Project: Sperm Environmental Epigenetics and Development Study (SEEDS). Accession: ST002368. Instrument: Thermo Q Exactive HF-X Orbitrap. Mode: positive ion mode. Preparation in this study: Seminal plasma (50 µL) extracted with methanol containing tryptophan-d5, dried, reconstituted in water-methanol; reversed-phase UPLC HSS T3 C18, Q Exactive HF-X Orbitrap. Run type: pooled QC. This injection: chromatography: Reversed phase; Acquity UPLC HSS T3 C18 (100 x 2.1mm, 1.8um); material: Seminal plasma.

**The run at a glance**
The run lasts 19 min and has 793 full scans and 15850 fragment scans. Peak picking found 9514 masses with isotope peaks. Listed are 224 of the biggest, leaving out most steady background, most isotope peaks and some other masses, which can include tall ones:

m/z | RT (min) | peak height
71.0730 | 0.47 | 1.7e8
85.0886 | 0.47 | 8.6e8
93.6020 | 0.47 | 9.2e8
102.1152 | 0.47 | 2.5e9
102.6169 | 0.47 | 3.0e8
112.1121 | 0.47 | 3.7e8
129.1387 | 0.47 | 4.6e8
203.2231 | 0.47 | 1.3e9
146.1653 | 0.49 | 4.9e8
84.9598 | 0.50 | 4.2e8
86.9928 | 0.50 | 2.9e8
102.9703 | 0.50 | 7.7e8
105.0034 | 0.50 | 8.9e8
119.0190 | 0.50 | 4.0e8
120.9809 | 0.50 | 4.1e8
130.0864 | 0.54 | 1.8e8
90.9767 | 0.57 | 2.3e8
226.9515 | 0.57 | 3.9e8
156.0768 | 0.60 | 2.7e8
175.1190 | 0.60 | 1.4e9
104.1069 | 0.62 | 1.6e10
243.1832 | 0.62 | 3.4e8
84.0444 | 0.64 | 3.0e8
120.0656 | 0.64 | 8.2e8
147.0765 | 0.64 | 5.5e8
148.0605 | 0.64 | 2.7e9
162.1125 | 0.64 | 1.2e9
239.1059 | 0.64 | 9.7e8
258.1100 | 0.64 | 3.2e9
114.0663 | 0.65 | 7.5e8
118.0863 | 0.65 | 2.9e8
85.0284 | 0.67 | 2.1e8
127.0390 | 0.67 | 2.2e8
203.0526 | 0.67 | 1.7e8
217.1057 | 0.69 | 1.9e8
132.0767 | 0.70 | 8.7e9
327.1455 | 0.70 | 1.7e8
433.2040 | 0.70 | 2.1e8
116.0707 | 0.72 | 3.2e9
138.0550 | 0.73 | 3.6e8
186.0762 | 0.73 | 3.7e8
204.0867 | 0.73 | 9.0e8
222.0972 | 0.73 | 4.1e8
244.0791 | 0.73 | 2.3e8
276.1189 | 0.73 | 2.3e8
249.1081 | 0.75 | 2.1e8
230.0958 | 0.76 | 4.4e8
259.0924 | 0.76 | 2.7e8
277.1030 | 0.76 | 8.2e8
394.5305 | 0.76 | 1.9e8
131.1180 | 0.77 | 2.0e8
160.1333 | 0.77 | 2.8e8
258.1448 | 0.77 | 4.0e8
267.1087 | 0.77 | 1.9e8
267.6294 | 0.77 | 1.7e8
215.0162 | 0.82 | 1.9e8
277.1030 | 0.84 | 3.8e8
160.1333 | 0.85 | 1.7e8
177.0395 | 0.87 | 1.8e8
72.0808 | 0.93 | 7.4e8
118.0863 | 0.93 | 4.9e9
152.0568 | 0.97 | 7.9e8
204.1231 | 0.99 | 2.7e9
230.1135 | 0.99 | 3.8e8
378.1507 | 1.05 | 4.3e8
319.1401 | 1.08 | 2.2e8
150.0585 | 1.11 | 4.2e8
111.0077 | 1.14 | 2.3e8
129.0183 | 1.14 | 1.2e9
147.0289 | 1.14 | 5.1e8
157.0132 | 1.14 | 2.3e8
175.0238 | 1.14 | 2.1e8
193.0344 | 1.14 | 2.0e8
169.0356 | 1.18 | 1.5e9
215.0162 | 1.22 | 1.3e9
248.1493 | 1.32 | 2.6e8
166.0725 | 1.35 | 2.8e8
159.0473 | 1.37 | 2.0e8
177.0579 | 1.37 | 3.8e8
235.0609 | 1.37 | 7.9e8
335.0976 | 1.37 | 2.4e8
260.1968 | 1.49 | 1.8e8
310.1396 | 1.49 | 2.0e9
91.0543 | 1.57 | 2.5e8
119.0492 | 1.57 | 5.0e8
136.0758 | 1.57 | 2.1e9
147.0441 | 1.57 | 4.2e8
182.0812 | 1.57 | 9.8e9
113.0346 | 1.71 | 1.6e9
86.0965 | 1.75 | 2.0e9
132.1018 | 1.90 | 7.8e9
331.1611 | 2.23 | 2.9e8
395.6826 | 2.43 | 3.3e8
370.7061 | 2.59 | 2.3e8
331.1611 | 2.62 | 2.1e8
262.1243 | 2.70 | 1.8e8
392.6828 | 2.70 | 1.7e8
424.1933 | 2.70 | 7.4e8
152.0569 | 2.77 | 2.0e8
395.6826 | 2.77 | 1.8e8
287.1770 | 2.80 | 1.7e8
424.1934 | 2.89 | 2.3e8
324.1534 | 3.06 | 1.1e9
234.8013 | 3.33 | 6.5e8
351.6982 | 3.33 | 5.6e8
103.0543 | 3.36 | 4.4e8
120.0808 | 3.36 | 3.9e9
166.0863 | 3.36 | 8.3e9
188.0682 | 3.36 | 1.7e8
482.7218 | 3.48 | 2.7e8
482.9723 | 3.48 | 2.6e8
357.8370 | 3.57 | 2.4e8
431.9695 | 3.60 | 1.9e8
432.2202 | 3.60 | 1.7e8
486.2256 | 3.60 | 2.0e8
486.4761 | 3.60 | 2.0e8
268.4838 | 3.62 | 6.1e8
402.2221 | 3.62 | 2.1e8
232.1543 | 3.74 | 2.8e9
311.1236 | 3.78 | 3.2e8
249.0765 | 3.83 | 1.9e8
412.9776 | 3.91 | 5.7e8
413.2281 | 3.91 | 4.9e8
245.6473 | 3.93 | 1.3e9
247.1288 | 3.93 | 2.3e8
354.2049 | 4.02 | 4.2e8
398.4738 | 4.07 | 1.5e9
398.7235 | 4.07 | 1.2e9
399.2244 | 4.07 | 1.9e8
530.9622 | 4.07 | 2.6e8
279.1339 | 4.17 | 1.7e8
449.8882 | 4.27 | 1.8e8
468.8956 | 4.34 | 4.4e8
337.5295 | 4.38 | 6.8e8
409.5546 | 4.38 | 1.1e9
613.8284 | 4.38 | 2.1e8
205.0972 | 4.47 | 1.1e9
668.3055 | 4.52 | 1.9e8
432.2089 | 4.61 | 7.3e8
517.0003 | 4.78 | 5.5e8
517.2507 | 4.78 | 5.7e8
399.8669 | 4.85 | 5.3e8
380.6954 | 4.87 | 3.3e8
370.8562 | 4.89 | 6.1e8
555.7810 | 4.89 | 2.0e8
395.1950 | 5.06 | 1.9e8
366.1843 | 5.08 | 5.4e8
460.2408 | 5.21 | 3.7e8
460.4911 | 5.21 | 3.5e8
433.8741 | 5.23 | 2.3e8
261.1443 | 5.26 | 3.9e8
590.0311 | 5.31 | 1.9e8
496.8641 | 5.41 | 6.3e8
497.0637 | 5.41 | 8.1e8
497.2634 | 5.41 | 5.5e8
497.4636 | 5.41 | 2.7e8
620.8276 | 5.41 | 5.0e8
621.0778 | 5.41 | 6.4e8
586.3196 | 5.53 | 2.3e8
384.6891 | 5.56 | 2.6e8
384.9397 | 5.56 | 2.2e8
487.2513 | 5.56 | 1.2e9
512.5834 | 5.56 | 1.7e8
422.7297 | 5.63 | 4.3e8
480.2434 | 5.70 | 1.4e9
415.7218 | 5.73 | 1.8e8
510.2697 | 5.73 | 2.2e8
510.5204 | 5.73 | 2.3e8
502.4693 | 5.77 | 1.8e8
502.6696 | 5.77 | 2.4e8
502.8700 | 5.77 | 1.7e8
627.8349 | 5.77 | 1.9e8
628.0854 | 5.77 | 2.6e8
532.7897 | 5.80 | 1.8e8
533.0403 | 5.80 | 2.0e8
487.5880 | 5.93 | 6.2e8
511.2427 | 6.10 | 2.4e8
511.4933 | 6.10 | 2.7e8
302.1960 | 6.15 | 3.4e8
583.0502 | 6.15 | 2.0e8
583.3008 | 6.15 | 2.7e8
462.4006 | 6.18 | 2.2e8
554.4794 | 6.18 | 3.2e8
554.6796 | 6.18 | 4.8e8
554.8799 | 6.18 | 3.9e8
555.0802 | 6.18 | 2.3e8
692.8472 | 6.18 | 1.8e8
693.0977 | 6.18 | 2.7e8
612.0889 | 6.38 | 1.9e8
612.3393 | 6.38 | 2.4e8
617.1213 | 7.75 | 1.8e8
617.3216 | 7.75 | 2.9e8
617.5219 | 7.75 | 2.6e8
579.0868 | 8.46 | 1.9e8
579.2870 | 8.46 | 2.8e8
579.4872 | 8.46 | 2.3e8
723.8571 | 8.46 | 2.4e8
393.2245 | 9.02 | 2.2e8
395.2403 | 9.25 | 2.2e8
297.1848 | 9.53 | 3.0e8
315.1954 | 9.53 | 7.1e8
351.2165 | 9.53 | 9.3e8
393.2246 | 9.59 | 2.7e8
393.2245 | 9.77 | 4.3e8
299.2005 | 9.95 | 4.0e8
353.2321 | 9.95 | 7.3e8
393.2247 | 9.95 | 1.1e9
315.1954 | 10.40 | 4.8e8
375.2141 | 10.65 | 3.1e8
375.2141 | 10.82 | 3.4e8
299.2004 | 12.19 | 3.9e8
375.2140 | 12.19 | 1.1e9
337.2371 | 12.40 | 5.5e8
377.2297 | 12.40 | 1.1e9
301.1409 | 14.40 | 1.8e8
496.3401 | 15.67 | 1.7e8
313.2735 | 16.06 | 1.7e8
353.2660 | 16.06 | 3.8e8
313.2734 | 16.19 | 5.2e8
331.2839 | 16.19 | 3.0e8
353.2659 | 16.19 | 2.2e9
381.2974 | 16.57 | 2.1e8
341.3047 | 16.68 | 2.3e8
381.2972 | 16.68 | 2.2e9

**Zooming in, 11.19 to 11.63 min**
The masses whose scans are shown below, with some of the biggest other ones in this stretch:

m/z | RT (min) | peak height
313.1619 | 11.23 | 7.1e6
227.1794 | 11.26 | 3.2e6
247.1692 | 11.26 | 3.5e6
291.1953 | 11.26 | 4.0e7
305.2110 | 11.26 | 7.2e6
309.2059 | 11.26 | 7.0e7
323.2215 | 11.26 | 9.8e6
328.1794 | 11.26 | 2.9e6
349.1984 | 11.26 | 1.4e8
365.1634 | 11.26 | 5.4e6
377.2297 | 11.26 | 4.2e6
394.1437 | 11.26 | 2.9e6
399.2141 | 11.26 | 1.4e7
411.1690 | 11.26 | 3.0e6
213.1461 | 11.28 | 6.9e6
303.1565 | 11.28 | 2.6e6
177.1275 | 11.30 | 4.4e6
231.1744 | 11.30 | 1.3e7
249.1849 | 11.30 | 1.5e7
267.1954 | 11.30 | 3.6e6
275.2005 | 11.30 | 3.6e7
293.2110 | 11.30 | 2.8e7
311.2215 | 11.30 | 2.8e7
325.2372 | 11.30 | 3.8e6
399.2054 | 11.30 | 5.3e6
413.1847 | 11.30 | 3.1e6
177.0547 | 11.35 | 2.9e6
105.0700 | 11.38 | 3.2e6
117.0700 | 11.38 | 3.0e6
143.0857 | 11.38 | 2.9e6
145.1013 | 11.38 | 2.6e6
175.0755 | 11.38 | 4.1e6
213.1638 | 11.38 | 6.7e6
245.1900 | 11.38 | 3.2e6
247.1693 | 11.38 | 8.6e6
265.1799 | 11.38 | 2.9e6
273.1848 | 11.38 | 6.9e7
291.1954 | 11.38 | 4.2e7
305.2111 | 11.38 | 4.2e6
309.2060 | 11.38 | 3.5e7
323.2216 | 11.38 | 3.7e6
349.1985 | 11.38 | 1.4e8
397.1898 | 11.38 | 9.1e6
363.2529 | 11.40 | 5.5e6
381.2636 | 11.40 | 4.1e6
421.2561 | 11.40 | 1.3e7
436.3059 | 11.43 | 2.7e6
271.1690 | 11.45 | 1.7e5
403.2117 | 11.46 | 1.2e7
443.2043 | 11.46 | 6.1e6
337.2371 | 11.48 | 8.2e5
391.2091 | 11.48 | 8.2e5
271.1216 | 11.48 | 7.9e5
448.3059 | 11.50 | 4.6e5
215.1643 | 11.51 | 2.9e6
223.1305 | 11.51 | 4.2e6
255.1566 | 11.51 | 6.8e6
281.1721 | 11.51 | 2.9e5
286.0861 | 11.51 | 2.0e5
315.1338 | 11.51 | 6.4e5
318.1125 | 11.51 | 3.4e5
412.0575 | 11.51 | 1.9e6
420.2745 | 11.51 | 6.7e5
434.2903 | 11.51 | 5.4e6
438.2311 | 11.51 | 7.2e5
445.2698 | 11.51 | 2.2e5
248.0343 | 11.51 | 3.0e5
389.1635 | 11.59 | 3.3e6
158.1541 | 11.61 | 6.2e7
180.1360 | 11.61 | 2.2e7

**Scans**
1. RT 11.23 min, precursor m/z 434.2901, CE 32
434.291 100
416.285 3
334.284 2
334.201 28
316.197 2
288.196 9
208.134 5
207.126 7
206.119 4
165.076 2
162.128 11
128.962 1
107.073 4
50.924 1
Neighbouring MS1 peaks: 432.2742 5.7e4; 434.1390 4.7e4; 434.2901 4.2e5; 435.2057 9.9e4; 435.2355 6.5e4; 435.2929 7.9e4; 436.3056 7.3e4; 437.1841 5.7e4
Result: Ion formula C25H40NO5+; adduct and structure open.
Peak formulas, by exact mass: 434.291 = precursor; 334.201 = C19H28NO4+; 288.196 = C18H26NO2+; 208.134 = C12H18NO2+; 207.126 = C12H17NO2+•; 165.076 = C6H13O5+; 162.128 = C11H16N+; 107.073 = C7H9N+•

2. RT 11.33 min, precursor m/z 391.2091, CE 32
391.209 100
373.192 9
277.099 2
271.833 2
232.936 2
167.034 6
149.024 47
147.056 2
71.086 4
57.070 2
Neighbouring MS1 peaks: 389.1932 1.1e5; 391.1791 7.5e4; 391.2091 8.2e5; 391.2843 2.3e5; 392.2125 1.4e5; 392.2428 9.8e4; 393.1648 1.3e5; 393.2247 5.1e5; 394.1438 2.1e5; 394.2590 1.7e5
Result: Tentative composition C20H32NaO6+.
Peak formulas, by exact mass: 391.209 = precursor; 167.034 = C8H7O4+; 149.024 = C8H5O3+; 71.086 = C5H11+; 57.070 = C4H9+

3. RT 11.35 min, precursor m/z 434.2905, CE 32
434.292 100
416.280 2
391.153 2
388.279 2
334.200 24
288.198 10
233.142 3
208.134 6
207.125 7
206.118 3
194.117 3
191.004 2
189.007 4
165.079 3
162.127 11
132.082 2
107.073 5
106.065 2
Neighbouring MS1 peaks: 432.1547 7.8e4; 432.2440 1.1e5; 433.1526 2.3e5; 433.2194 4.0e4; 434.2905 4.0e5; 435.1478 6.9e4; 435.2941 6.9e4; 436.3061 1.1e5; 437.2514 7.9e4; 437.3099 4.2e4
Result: Ion formula C25H40NO5+; adduct and structure open.
Peak formulas, by exact mass: 434.292 = precursor; 416.280 = C25H38NO4+; 334.200 = C19H28NO4+; 233.142 = C14H19NO2+•; 208.134 = C12H18NO2+; 207.125 = C12H17NO2+•; 206.118 = C12H16NO2+; 194.117 = C11H16NO2+; 165.079 = C9H11NO2+•; 162.127 = C11H16N+; 107.073 = C7H9N+•; 106.065 = C7H8N+

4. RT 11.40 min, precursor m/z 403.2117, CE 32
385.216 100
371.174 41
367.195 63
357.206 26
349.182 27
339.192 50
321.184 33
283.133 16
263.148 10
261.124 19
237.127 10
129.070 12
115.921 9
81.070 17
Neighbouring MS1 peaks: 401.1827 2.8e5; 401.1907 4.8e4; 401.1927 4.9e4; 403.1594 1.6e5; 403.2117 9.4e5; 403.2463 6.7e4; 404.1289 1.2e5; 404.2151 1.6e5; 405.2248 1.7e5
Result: Precursor loses CH2O2 to 357.206. Low-mass fragments fit 129.070 C10H9+, 81.070 C6H9+.

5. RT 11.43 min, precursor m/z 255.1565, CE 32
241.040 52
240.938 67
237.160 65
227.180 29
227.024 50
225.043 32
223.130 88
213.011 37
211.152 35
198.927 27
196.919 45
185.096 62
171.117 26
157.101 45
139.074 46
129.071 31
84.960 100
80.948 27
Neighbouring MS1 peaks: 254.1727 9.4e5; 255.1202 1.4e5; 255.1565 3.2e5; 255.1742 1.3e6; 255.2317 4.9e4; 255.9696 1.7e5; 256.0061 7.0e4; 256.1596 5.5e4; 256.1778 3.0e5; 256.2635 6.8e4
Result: Precursor loses CH4O to 223.130. The spectrum may be mixed.

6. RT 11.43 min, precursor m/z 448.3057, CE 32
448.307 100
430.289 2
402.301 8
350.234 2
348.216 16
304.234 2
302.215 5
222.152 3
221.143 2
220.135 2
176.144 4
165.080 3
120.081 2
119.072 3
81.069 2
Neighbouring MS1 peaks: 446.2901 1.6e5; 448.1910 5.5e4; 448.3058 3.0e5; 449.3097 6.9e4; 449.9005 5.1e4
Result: Ion formula C26H42NO5+; adduct and structure open. A better scan would help confirm this.
Peak formulas, by exact mass: 448.307 = precursor; 402.301 = C25H40NO3+; 350.234 = C20H32NO4+; 348.216 = C20H30NO4+; 176.144 = C12H18N+; 120.081 = C8H10N+; 81.069 = C6H9+

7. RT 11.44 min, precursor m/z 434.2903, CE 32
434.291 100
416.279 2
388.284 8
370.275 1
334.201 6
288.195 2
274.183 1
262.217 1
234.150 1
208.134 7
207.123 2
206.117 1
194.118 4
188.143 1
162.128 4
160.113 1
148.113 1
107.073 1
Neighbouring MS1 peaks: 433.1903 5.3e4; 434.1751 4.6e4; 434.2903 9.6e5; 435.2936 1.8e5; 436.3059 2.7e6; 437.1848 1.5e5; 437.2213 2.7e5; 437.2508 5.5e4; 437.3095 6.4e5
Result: Ion formula C25H40NO5+; adduct and structure open.
Peak formulas, by exact mass: 434.291 = precursor; 416.279 = C25H38NO4+; 388.284 = C24H38NO3+; 370.275 = C24H36NO2+; 334.201 = C19H28NO4+; 288.195 = C18H26NO2+; 262.217 = C17H28NO+; 234.150 = C14H20NO2+; 208.134 = C12H18NO2+; 207.123 = C9H19O5+; 194.118 = C11H16NO2+; 188.143 = C13H18N+; 162.128 = C11H16N+; 160.113 = C11H14N+; 148.113 = C10H14N+; 107.073 = C7H9N+•

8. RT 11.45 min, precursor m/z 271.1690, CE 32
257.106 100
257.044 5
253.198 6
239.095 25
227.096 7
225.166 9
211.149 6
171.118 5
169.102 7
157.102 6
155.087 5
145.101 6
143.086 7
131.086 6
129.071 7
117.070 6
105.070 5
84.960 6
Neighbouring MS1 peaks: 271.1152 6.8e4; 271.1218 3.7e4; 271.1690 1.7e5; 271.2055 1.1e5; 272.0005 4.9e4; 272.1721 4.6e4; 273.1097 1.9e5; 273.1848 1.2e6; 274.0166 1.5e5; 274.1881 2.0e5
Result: Ion formula C18H23O2+; adduct and structure open. A better scan would help confirm this. Much of the strong signal is not assigned to this ion. The spectrum may be mixed.

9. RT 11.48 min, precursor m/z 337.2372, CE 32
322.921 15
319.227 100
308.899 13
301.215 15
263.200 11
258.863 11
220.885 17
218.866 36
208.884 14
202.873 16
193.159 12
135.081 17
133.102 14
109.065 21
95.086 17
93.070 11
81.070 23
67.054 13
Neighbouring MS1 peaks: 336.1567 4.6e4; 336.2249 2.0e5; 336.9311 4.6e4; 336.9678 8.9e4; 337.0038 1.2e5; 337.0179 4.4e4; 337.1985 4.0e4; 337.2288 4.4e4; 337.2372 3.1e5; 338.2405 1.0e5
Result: C20H33O4+; most likely C20H32O4 as [M+H]+. No structure assigned. The spectrum may be mixed.
Candidates for C20H32O4 [M+H]+, with the chance of each: Bicyclo Prostaglandin E1, CCCCC1C(=O)CCC2C(CCCCCCC(=O)O)C(=O)CC12 19%; PGB1, CCCCCC(O)C=CC1=C(CCCCCCC(=O)O)C(=O)CC1 13%; CCCCCC(O)C=CC1=C(CCCCCCC(=O)O)CCC1=O 4%; none of these 64%
Peak formulas, by exact mass: 319.227 = C20H31O3+; 193.159 = C13H21O+; 135.081 = C9H11O+; 133.102 = C10H13+; 109.065 = C7H9O+; 95.086 = C7H11+; 93.070 = C7H9+; 81.070 = C6H9+; 67.054 = C5H7+

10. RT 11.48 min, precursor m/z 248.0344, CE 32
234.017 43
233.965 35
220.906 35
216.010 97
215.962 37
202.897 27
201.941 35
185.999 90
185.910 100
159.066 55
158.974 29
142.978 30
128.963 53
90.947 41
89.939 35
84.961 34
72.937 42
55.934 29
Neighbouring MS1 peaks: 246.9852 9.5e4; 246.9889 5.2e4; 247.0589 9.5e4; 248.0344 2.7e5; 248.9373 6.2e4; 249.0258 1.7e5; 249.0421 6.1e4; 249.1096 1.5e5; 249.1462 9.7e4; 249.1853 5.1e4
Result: Reads as inorganic or metal-containing ion.

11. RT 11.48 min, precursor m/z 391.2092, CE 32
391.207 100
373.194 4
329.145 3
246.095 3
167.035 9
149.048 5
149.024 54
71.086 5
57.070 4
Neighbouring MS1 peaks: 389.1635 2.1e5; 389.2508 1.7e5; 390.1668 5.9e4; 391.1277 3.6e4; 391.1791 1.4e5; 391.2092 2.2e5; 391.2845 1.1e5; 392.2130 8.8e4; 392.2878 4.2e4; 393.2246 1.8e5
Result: Low-mass fragments fit 71.086 C5H11+, 57.070 C4H9+. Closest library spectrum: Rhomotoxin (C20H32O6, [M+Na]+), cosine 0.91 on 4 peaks; too weak to name it. The spectrum may be mixed.

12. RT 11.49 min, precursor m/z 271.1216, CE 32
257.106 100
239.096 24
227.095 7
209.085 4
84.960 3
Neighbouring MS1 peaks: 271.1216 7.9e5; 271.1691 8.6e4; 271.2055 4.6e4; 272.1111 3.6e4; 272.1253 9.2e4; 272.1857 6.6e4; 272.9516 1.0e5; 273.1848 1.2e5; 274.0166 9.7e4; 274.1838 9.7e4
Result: Reads as metal adduct ion.

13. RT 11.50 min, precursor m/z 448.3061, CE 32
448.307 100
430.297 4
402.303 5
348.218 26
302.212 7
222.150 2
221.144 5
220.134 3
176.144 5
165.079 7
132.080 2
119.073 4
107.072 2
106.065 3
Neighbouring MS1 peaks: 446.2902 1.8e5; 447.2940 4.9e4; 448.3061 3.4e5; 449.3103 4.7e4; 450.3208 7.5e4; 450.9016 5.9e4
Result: Ion formula C26H42NO5+; adduct and structure open.
Peak formulas, by exact mass: 448.307 = precursor; 348.218 = C20H30NO4+; 302.212 = C19H28NO2+; 220.134 = C13H18NO2+; 176.144 = C12H18N+; 165.079 = C9H11NO2+•; 132.080 = C9H10N+; 119.073 = C8H9N+•; 106.065 = C7H8N+

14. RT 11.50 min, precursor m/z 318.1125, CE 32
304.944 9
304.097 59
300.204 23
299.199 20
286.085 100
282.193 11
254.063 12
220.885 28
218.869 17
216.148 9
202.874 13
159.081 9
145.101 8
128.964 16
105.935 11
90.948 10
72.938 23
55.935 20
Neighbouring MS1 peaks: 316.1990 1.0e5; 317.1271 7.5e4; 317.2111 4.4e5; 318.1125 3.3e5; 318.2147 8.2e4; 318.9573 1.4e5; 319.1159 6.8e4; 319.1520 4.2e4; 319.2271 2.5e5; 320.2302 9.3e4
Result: Precursor loses CH4O to 286.085.

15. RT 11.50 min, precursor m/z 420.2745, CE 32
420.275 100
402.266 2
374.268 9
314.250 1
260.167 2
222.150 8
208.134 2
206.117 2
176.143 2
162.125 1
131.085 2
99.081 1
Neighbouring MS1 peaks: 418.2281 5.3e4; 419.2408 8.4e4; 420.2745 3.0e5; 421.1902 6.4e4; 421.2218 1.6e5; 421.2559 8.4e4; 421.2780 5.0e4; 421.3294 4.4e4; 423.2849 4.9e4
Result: C24H38NO5+; most likely C24H37NO5 as [M+H]+. No structure assigned.
Peak formulas, by exact mass: 420.275 = precursor; 222.150 = C13H20NO2+; 208.134 = C12H18NO2+; 206.117 = C12H16NO2+; 176.143 = C12H18N+; 131.085 = C10H11+; 99.081 = C6H11O+

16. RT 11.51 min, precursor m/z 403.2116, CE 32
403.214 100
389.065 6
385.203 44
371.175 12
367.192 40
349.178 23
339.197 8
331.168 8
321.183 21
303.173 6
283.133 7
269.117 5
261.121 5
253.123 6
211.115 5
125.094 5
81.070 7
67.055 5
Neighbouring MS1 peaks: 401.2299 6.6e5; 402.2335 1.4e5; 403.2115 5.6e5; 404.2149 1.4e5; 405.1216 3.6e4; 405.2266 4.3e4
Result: Ion formula C23H31O6+; adduct and structure open.

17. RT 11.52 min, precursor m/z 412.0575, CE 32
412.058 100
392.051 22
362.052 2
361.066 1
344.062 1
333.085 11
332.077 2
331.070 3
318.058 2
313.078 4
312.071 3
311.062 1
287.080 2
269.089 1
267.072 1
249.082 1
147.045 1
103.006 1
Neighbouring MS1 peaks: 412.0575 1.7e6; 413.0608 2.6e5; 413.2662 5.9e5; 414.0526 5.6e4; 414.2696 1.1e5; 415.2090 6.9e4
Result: [M+H]+ of C17H12F3N3O4S, probably Carboxylic acid celecoxib, NS(=O)(=O)c1ccc(-n2nc(C(F)(F)F)cc2-c2ccc(C(=O)O)cc2)cc1.
Candidates for C17H12F3N3O4S [M+H]+, with the chance of each: Carboxylic acid celecoxib, NS(=O)(=O)c1ccc(-n2nc(C(F)(F)F)cc2-c2ccc(C(=O)O)cc2)cc1 82%; none of these 18%
Peak formulas, by exact mass: 412.058 = precursor; 392.051 = C17H12F2N3O4S+; 333.085 = C17H12F3N2O2+; 332.077 = C17H11F3N2O2+•; 331.070 = C17H10F3N2O2+; 318.058 = C16H10F2NO4+; 313.078 = C17H11F2N2O2+; 287.080 = C16H10F3N2+; 249.082 = C16H10FN2+

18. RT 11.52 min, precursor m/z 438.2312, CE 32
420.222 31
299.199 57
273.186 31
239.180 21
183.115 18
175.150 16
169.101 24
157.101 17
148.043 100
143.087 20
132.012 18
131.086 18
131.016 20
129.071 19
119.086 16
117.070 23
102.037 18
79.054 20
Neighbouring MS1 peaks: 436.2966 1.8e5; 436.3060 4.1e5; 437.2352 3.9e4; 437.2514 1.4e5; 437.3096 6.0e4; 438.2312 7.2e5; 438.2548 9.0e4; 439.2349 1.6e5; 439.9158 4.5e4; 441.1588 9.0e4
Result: Precursor loses H2O to 420.222. Low-mass fragments fit 169.101 C13H13+, 157.101 C12H13+, 131.086 C10H11+, 119.086 C9H11+, 117.070 C9H9+, 79.054 C6H7+.

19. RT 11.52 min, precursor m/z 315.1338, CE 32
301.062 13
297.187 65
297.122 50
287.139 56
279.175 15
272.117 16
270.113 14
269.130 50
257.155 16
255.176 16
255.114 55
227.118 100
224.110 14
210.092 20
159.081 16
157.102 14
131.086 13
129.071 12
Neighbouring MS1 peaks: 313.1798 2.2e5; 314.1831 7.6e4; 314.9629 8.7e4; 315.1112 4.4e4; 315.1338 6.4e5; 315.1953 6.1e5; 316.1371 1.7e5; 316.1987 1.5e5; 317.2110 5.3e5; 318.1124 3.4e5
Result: Ion formula C17H19N2O4+; adduct and structure open. A better scan would help confirm this. The spectrum may be mixed.

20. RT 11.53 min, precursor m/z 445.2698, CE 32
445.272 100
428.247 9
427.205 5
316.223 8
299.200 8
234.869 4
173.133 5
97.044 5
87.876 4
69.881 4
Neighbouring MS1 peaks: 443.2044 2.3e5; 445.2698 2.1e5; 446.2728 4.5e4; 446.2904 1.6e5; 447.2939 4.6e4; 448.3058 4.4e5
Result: Tentative composition C25H37N2O5+. A better scan would help confirm this.

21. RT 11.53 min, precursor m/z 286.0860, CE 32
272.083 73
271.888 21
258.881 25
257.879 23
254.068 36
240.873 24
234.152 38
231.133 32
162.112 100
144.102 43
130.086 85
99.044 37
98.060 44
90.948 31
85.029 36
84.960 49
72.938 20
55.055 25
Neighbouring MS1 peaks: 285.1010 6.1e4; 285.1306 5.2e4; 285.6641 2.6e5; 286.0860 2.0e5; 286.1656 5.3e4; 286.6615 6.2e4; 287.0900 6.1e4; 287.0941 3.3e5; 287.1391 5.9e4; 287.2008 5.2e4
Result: Low-mass fragments fit 144.102 C7H14NO2+, 99.044 C5H7O2+, 98.060 C5H8NO+, 85.029 C4H5O2+, 55.055 C4H7+. The spectrum may be mixed.

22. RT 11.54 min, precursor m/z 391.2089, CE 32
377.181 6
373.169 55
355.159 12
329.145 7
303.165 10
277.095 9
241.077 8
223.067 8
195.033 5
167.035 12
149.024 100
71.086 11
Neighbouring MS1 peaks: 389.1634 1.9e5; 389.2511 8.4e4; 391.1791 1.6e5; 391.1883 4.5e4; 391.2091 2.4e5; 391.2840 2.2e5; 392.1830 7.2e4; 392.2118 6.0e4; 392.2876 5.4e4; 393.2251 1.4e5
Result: C20H32NaO6+; most likely C20H32O6 as [M+Na]+. No structure assigned. The spectrum may be mixed.
Peak formulas, by exact mass: 149.024 = C8H5O3+; 71.086 = C5H11+

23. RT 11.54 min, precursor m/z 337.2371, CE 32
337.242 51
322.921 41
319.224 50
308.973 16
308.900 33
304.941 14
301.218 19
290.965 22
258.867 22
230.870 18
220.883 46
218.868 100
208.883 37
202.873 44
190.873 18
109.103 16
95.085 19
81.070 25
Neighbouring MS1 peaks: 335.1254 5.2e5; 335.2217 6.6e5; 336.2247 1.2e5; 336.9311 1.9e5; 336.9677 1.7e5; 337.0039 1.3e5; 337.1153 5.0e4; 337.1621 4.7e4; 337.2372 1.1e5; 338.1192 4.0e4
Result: Low-mass fragments fit 95.085 C7H11+, 81.070 C6H9+. The spectrum may be mixed.

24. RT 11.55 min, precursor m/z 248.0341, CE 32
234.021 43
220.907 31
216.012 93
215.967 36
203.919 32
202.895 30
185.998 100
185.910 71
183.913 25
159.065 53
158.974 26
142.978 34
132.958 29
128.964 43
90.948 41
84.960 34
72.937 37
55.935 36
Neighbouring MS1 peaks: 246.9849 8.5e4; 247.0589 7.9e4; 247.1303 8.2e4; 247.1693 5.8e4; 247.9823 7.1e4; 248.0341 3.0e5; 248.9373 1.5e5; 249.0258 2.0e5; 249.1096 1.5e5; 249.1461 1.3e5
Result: Reads as inorganic or metal-containing ion.

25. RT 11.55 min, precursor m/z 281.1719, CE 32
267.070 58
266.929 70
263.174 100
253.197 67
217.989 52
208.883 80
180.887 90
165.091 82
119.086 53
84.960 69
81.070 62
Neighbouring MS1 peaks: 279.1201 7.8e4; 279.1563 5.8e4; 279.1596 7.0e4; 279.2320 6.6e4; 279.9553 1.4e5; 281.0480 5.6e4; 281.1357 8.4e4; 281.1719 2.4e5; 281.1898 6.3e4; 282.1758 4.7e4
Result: Tentative composition C20H23O+. The selected precursor is its M+2 isotope peak.

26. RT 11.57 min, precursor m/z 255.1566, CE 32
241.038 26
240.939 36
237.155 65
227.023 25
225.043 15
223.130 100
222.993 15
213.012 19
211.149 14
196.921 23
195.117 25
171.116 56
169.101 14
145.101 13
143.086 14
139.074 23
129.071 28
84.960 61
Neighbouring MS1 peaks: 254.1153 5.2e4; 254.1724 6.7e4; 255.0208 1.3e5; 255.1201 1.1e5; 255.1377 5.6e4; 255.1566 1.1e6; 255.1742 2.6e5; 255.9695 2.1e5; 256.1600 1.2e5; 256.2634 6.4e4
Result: Precursor loses CH4O to 223.130.

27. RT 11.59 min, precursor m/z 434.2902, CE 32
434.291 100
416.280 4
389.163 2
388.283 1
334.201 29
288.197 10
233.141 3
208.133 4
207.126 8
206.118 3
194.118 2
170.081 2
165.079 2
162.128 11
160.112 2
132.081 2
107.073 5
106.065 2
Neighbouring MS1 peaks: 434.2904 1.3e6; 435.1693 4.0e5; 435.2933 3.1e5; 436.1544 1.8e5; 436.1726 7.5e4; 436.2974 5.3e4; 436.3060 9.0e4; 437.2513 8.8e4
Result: Ion formula C25H40NO5+; adduct and structure open.
Peak formulas, by exact mass: 434.291 = precursor; 416.280 = C25H38NO4+; 334.201 = C19H28NO4+; 288.197 = C18H26NO2+; 208.133 = C12H18NO2+; 207.126 = C12H17NO2+•; 206.118 = C12H16NO2+; 194.118 = C11H16NO2+; 170.081 = C8H12NO3+; 162.128 = C11H16N+; 160.112 = C11H14N+; 132.081 = C9H10N+; 107.073 = C7H9N+•; 106.065 = C7H8N+

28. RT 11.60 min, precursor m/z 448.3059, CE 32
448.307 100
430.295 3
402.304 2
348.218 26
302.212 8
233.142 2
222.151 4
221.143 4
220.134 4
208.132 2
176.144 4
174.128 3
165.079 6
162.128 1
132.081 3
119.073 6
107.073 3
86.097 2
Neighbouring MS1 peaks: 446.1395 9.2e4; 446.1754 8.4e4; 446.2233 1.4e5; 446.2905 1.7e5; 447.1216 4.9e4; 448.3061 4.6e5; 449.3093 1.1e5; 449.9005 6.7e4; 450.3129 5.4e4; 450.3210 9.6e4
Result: Ion formula C26H42NO5+; adduct and structure open.
Peak formulas, by exact mass: 448.307 = precursor; 430.295 = C26H40NO4+; 348.218 = C20H30NO4+; 302.212 = C19H28NO2+; 220.134 = C13H18NO2+; 176.144 = C12H18N+; 174.128 = C12H16N+; 165.079 = C9H11NO2+•; 162.128 = C11H16N+; 132.081 = C9H10N+; 119.073 = C8H9N+•; 107.073 = C7H9N+•; 86.097 = C5H12N+

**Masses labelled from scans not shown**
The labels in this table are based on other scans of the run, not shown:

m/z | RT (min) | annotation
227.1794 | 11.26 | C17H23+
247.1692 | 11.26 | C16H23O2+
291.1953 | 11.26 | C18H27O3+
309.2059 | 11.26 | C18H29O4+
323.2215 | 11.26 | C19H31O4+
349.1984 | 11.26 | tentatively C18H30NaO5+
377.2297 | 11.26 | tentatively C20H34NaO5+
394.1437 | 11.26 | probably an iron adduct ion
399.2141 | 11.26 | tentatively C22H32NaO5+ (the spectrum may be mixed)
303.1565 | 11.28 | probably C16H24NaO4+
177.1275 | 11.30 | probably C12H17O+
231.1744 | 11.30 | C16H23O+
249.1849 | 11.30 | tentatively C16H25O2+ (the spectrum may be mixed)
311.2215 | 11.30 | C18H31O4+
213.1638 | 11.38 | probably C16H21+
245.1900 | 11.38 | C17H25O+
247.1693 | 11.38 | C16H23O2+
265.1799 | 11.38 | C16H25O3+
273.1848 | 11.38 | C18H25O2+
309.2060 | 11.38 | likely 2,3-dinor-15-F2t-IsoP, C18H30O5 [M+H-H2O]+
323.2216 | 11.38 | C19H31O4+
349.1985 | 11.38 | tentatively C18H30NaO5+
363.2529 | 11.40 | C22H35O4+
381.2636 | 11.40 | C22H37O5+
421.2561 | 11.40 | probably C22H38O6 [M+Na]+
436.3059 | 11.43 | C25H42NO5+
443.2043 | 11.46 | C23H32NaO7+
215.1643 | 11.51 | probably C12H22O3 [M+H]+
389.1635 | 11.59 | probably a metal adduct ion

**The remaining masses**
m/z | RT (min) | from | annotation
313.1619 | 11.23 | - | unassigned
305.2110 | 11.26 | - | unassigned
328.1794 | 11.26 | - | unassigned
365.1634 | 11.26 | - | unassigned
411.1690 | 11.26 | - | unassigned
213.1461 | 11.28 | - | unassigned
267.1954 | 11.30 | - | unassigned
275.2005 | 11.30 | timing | probably [M+H-2H2O]+ of the molecule that gives 311.2215 (C18H30O4)
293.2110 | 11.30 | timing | probably [M+H-H2O]+ of the molecule that gives 311.2215 (C18H30O4)
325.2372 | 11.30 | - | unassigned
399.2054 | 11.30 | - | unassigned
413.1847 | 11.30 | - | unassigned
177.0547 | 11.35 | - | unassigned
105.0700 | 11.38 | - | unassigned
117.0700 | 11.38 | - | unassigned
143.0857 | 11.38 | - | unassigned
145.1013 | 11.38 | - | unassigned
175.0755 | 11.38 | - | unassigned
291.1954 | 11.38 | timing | probably [M+H-2H2O]+ of the molecule that gives 309.2060 (likely 2,3-dinor-15-F2t-IsoP)
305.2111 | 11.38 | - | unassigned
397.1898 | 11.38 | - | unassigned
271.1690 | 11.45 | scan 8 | probably C18H23O2+ (the spectrum may be mixed)
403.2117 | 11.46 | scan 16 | probably C23H31O6+
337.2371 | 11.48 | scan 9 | probably C20H32O4 [M+H]+ (the spectrum may be mixed)
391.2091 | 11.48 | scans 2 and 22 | probably C20H32O6 [M+Na]+ (the spectrum may be mixed)
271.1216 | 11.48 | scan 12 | probably a metal adduct ion
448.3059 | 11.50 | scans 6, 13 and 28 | probably C26H42NO5+
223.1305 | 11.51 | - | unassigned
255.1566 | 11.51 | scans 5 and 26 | unassigned
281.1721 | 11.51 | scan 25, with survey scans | probably an isotope peak of 279.1743
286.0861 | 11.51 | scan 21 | unassigned
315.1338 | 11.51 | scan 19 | probably C17H19N2O4+ (the spectrum may be mixed)
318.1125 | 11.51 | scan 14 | unassigned
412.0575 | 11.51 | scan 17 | likely Carboxylic acid celecoxib, C17H12F3N3O4S [M+H]+
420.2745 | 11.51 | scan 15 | probably C24H37NO5 [M+H]+
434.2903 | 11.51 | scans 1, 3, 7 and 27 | C25H40NO5+
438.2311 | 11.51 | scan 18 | unassigned
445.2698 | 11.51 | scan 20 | tentatively C25H37N2O5+
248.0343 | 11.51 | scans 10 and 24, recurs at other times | probably an inorganic or metal-containing ion (perhaps background, or a peak's tail)
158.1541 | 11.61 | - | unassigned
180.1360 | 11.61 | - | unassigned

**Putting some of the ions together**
- At 11.30 min, 3 masses probably come from one molecule, C18H30O4: 311.2215 [M+H]+, 293.2110 [M+H-H2O]+ and 275.2005 [M+H-2H2O]+.
- At 11.38 min, 2 masses probably come from one molecule, likely 2,3-dinor-15-F2t-IsoP (C18H30O5): 309.2060 [M+H-H2O]+ and 291.1954 [M+H-2H2O]+.